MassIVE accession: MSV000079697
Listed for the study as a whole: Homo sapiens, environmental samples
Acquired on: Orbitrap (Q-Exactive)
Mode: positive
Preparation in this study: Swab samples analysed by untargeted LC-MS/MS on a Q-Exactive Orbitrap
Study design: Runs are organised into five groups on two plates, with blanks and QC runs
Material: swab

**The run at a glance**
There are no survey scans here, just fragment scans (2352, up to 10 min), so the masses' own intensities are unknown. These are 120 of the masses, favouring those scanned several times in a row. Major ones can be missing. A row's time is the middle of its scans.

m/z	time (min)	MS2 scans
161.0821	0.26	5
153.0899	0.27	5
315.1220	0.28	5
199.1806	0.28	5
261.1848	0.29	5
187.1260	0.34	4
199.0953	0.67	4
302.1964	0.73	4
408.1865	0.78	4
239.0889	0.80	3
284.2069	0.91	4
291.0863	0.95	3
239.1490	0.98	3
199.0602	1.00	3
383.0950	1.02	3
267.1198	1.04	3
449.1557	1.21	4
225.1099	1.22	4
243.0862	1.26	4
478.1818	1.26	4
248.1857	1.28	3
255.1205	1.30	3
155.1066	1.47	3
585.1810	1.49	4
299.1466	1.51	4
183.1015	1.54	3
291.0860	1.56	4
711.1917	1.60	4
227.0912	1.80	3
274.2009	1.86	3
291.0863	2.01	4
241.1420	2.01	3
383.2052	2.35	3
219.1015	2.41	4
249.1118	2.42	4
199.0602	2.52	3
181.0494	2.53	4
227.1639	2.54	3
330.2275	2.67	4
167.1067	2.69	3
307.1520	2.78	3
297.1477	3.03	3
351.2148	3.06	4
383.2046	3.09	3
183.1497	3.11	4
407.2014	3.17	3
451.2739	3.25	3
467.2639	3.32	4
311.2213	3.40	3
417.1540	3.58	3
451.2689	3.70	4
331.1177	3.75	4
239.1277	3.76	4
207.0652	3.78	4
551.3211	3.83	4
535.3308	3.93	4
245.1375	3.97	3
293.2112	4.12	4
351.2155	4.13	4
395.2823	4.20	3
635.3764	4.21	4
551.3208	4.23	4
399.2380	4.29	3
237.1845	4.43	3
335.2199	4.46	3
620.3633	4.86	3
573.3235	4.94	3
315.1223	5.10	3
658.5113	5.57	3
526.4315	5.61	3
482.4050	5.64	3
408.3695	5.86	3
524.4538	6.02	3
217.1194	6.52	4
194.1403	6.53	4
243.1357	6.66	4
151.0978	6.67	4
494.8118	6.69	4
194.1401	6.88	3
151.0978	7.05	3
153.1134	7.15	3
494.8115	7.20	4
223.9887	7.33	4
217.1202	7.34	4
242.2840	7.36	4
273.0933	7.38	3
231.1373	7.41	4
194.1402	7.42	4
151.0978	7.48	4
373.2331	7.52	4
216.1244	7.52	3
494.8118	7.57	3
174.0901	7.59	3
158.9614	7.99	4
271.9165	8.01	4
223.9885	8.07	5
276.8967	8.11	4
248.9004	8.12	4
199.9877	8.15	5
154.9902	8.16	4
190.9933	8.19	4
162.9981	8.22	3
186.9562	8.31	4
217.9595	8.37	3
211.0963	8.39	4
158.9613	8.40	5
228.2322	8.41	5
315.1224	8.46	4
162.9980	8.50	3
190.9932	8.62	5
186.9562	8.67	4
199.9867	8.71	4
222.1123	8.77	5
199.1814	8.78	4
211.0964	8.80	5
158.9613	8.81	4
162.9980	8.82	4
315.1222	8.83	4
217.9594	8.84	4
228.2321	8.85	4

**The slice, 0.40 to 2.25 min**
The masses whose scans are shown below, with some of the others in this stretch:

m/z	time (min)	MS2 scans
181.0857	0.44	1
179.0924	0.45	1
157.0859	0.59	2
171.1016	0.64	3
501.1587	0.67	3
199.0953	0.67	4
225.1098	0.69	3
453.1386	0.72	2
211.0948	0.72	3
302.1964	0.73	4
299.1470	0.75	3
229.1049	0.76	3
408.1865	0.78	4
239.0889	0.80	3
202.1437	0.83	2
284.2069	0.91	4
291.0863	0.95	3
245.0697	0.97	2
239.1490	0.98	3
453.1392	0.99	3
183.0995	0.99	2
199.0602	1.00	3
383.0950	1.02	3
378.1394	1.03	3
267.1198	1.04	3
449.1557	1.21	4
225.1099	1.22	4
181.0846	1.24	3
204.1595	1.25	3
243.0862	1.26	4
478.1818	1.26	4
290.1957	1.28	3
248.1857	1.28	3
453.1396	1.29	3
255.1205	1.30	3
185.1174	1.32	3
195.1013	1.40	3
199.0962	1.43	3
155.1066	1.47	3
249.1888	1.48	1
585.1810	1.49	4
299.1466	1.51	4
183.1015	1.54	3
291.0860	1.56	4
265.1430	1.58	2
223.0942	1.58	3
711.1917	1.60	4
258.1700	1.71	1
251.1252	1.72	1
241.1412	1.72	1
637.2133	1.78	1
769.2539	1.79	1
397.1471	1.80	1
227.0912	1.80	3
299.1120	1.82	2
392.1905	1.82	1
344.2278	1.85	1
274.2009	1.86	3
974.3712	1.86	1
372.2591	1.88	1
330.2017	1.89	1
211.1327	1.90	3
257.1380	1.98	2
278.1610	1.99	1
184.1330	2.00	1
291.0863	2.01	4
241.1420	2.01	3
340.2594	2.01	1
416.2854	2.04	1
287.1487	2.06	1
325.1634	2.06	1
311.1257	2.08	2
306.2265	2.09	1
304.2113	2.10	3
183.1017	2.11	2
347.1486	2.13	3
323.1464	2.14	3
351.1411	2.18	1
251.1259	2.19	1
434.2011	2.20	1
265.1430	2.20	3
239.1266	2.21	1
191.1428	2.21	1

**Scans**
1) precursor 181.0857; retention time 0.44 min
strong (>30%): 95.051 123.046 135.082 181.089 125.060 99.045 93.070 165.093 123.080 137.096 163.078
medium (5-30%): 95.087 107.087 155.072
Precursor loses CO2 to 137.096. Small ions: 137.096 C9H13O+, 125.060 C7H9O2+, 99.045 C5H7O2+, 93.070 C7H9+. No formula scored well. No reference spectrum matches.

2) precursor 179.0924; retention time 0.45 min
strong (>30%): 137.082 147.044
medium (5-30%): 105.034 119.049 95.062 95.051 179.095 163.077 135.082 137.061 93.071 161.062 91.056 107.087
Precursor loses C2H2O to 137.082. Ion formula probably C8H11N4O+. A better scan would help confirm this.

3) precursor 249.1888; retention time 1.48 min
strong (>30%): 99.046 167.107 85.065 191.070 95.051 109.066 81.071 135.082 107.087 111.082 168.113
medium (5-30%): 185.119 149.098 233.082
Ion formula probably C12H26NO4+. What was isolated is the M+1 isotope of that ion.

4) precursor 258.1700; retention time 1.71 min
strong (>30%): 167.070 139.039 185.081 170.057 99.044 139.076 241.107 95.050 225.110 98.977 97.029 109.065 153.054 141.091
The ion is C13H24NO4+. A better scan would help confirm this.

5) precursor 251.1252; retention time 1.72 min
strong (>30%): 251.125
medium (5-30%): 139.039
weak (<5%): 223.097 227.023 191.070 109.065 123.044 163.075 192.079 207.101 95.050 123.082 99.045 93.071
Ion formula probably C12H20NaO4+. A better scan would help confirm this.

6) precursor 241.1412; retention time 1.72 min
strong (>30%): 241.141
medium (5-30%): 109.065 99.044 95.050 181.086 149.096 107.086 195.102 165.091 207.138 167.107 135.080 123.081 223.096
Ion formula probably C11H22NaO4+. A better scan would help confirm this. (p = 0.80)

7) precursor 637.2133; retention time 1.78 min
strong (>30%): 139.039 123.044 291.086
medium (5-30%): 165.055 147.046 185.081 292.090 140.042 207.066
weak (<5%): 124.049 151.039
Small ions: 139.039 C7H7O3+, 123.044 C7H7O2+. No formula scored well. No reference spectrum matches.

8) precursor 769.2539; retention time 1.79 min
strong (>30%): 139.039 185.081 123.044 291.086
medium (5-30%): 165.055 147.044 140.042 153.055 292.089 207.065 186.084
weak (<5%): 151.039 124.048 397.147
Ion formula probably C35H45O19+. (p = 0.67)

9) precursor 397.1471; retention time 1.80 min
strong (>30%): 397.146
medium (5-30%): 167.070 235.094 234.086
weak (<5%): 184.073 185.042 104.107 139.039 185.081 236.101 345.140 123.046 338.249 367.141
Precursor loses C6H10O5 to 235.094. Likely formula C17H26O9 ([M+Na]+, ion C17H26NaO9+). (p = 0.77).
Possible structures for C17H26O9 [M+Na]+ (probability): 0.25 Dihydrosyringin, COc1cc(CCCO)cc(OC)c1OC1OC(CO)C(O)C(O)C1O; 0.75 not listed

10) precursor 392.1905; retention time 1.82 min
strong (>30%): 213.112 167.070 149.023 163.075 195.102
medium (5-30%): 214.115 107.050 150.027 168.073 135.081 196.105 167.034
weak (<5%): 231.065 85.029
Comes out with scan 9, and the two masses fit one molecule, C17H26O9, as [M+Na]+ there and [M+NH4]+ here. Tentatively Dihydrosyringin, COc1cc(CCCO)cc(OC)c1OC1OC(CO)C(O)C(O)C1O or a related isomer (C17H26O9, [M+NH4]+). (p = 0.62)

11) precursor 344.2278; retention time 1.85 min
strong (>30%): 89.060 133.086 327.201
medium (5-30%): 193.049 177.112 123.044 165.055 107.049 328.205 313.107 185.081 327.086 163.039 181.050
Likely heptaethylene glycol, OCCOCCOCCOCCOCCOCCOCCO (C14H30O8, [M+NH4]+). (p = 0.80).
Possible structures for C14H30O8 [M+NH4]+ (probability): 0.80 heptaethylene glycol, OCCOCCOCCOCCOCCOCCOCCO; 0.20 not listed

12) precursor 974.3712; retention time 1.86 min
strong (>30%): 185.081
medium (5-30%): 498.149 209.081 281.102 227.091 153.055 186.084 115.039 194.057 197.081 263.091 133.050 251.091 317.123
Ion formula probably C40H64NO26+. (p = 0.67)

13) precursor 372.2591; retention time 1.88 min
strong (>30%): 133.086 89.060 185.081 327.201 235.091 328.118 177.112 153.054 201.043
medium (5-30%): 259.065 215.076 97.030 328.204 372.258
Precursor loses C2H7N to 327.201. Likely formula C16H34O8 ([M+NH4]+, ion C16H38NO8+). (p = 0.79). Class: Organooxygen compounds.
Possible structures for C16H34O8 [M+NH4]+ (probability): 0.38 CCOCCOCCOCCOCCOCCOCCOCCO; 0.62 not listed

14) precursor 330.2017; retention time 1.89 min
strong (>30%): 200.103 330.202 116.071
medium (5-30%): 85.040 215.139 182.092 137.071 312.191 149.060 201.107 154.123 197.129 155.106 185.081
Precursor loses H2O to 312.191. Ion formula probably C15H28N3O5+. A better scan would help confirm this. (p = 0.71)

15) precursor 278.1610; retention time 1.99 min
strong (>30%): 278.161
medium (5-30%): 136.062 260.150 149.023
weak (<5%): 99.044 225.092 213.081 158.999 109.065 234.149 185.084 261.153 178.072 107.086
Precursor loses H2O to 260.150. Small ions: 136.062 C5H6N5+, 107.086 C8H11+, 99.044 C5H7O2+. Possible markers: 136.062 (protonated adenine). No formula scored well. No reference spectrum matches.

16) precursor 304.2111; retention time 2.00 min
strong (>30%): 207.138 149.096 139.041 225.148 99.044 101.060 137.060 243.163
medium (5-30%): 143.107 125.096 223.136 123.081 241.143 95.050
Likely formula C15H26O5 ([M+NH4]+, ion C15H30NO5+). A better scan would help confirm this. (p = 0.75)

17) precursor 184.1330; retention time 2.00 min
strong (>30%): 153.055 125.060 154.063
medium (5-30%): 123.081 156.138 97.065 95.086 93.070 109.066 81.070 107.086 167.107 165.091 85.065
Precursor loses NH3 to 167.107, CO to 156.138, C3H9N to 125.060, C3H9NO2 to 93.070. The ion is C10H18NO2+. (p = 0.99)

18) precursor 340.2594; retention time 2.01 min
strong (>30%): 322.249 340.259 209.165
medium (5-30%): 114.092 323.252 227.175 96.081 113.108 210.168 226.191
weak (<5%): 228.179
Precursor loses H2O to 322.249. Likely O=C1CCCCCNC(=O)CCCCCNC(=O)CCCCCN1 (C18H33N3O3, [M+H]+). (p = 0.74).
Possible structures for C18H33N3O3 [M+H]+ (probability): 0.74 O=C1CCCCCNC(=O)CCCCCNC(=O)CCCCCN1; 0.26 not listed

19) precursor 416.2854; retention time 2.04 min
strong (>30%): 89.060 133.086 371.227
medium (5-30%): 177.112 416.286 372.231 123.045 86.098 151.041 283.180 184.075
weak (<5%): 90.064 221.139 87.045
Likely formula C18H38O9 ([M+NH4]+, ion C18H42NO9+). (p = 0.82).
Possible structures for C18H38O9 [M+NH4]+ (probability): 0.41 3,6,9,12,15,18,21,24-octaoxahexacosan-1-ol, CCOCCOCCOCCOCCOCCOCCOCCOCCO; 0.59 not listed

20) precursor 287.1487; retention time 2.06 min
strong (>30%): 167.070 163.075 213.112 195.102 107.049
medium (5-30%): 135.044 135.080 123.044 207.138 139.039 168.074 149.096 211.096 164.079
Likely formula C14H22O6 ([M+H]+, ion C14H23O6+). (p = 0.88).
Possible structures for C14H22O6 [M+H]+ (probability): 0.14 COc1cc(CCCO)cc(OC)c1OC(CO)CO; 0.86 not listed

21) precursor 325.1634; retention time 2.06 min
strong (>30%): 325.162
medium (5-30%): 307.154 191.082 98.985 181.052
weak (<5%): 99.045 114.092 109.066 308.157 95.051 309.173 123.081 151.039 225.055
Precursor loses H2O to 307.154. Ion formula probably C15H26NaO6+.

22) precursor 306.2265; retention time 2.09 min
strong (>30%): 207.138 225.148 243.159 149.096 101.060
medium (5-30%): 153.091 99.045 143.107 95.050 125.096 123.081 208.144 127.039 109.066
Likely formula C15H28O5 ([M+NH4]+, ion C15H32NO5+). (p = 0.85)

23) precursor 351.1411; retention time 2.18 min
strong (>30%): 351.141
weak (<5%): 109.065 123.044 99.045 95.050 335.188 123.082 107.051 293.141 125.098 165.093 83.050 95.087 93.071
Ion formula probably C16H24NaO7+. A better scan would help confirm this.

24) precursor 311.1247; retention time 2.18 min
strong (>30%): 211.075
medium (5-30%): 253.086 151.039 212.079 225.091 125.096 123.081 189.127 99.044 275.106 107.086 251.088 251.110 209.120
Small ions: 107.086 C8H11+, 99.044 C5H7O2+. No formula scored well. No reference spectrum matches.

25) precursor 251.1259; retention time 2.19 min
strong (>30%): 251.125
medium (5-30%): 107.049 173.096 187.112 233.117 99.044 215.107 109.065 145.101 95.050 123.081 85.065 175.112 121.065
Precursor loses H2O to 233.117. Ion formula probably C12H20NaO4+. A better scan would help confirm this. (p = 0.76)

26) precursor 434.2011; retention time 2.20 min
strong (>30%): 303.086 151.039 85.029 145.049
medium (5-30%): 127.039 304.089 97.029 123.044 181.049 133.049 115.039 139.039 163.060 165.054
Tentatively OCC1OC(OC2C(O)COC(OCCc3ccccc3)C2O)C(O)C(O)C1O or a related isomer (C19H28O10, [M+NH4]+). (p = 0.52)

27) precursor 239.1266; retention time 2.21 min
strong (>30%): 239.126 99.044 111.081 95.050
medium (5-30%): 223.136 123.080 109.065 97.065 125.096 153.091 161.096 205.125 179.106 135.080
Precursor loses C2H4O2 to 179.106. Small ions: 111.081 C7H11O+, 109.065 C7H9O+, 99.044 C5H7O2+, 97.065 C6H9O+, 95.050 C6H7O+. No formula scored well. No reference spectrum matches.

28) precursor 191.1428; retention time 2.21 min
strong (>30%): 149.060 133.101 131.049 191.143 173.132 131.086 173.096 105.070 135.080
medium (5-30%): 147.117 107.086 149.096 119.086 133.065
Precursor loses H2O to 173.132, C3H6 to 149.096. The ion is C13H19O+. (p = 1.00).
Possible structures for C13H18O [M+H]+ (probability): 0.12 4-[(E)-but-2-enylidene]-3,5,5-trimethylcyclohex-2-en-1-one, CC=CC=C1C(C)=CC(=O)CC1(C)C; 0.08 4-(6,6-dimethyl-2-bicyclo[3.1.1]hept-2-enyl)but-3-en-2-one, CC(=O)C=CC1=CCC2CC1C2(C)C; 0.80 not listed

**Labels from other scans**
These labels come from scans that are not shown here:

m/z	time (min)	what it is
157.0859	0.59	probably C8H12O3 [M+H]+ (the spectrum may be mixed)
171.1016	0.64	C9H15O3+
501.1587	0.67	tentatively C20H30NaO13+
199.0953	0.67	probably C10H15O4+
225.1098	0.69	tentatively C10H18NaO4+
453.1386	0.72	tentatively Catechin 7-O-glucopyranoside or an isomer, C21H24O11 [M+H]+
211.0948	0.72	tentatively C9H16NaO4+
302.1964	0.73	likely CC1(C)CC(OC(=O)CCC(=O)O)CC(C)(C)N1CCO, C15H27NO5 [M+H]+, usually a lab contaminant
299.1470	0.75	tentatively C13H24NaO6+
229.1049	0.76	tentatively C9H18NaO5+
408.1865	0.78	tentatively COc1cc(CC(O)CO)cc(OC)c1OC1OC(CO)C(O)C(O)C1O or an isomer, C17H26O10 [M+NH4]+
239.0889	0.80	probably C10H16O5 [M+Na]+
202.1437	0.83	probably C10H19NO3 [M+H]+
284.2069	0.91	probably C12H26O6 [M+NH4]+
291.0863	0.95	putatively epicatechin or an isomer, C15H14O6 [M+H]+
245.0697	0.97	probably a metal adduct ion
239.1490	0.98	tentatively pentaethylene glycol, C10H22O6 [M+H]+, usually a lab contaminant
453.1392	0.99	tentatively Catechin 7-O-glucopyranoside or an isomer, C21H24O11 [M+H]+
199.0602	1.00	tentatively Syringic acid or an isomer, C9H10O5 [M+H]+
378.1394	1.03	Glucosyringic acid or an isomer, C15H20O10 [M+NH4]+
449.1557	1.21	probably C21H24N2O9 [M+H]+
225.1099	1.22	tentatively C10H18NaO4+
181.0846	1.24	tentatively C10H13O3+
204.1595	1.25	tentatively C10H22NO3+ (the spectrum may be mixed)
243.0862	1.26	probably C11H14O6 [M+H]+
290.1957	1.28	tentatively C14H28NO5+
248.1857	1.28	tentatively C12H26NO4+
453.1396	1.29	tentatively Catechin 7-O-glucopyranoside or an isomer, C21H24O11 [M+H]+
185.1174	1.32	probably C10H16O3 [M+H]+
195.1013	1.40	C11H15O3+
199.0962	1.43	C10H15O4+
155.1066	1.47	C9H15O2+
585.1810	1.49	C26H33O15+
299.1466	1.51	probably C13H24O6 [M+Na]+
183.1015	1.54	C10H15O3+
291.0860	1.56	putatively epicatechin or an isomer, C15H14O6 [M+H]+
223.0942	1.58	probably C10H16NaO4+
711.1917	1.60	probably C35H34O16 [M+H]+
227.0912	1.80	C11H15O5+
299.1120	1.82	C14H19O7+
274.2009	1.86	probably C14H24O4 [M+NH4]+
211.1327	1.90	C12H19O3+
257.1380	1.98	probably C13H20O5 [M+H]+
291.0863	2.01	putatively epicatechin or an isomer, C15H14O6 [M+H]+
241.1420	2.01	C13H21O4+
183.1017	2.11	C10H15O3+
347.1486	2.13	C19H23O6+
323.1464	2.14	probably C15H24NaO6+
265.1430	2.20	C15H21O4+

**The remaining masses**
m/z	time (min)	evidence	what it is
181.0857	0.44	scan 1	unknown
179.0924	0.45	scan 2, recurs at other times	tentatively C8H11N4O+ (perhaps background, or a peak's tail)
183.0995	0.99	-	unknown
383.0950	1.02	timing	probably [M+Na]+ of the molecule that gives 378.1394 (Glucosyringic acid or an isomer)
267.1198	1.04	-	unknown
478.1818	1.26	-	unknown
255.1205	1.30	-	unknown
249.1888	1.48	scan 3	perhaps an isotope peak of C12H26NO4+
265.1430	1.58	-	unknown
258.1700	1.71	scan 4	probably C13H24NO4+
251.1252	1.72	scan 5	tentatively C12H20NaO4+
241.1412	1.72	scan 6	tentatively C11H22NaO4+
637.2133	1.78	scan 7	unknown
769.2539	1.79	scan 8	tentatively C35H45O19+
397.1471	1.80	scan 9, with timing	probably [M+Na]+ of the molecule that gives 392.1905 (tentatively Dihydrosyringin or an isomer)
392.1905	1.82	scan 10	tentatively Dihydrosyringin or an isomer, C17H26O9 [M+NH4]+
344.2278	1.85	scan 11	likely heptaethylene glycol, C14H30O8 [M+NH4]+, usually a lab contaminant
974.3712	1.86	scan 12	tentatively C40H64NO26+
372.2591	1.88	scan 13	probably C16H34O8 [M+NH4]+
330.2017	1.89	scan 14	tentatively C15H28N3O5+
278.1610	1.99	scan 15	unknown
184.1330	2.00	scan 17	C10H18NO2+
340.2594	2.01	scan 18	likely O=C1CCCCCNC(=O)CCCCCNC(=O)CCCCCN1, C18H33N3O3 [M+H]+, usually a lab contaminant
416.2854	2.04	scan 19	probably C18H38O9 [M+NH4]+
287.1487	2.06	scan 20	probably C14H22O6 [M+H]+
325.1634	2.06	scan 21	tentatively C15H26NaO6+
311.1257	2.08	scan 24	unknown
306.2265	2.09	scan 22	probably C15H28O5 [M+NH4]+
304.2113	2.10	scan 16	probably C15H26O5 [M+NH4]+
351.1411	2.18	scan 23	tentatively C16H24NaO7+
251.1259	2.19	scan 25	tentatively C12H20NaO4+
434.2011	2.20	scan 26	tentatively OCC1OC(OC2C(O)COC(OCCc3ccccc3)C2O)C(O)C(O)C1O or an isomer, C19H28O10 [M+NH4]+
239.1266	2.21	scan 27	unknown
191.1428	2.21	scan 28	C13H19O+

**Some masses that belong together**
- At 1.03 min, 2 masses probably come from one molecule, Glucosyringic acid or an isomer (C15H20O10): 378.1394 [M+NH4]+ and 383.0950 [M+Na]+.
- At 1.82 min, 2 masses probably come from one molecule, tentatively Dihydrosyringin or an isomer (C17H26O9): 392.1905 [M+NH4]+ and 397.1471 [M+Na]+.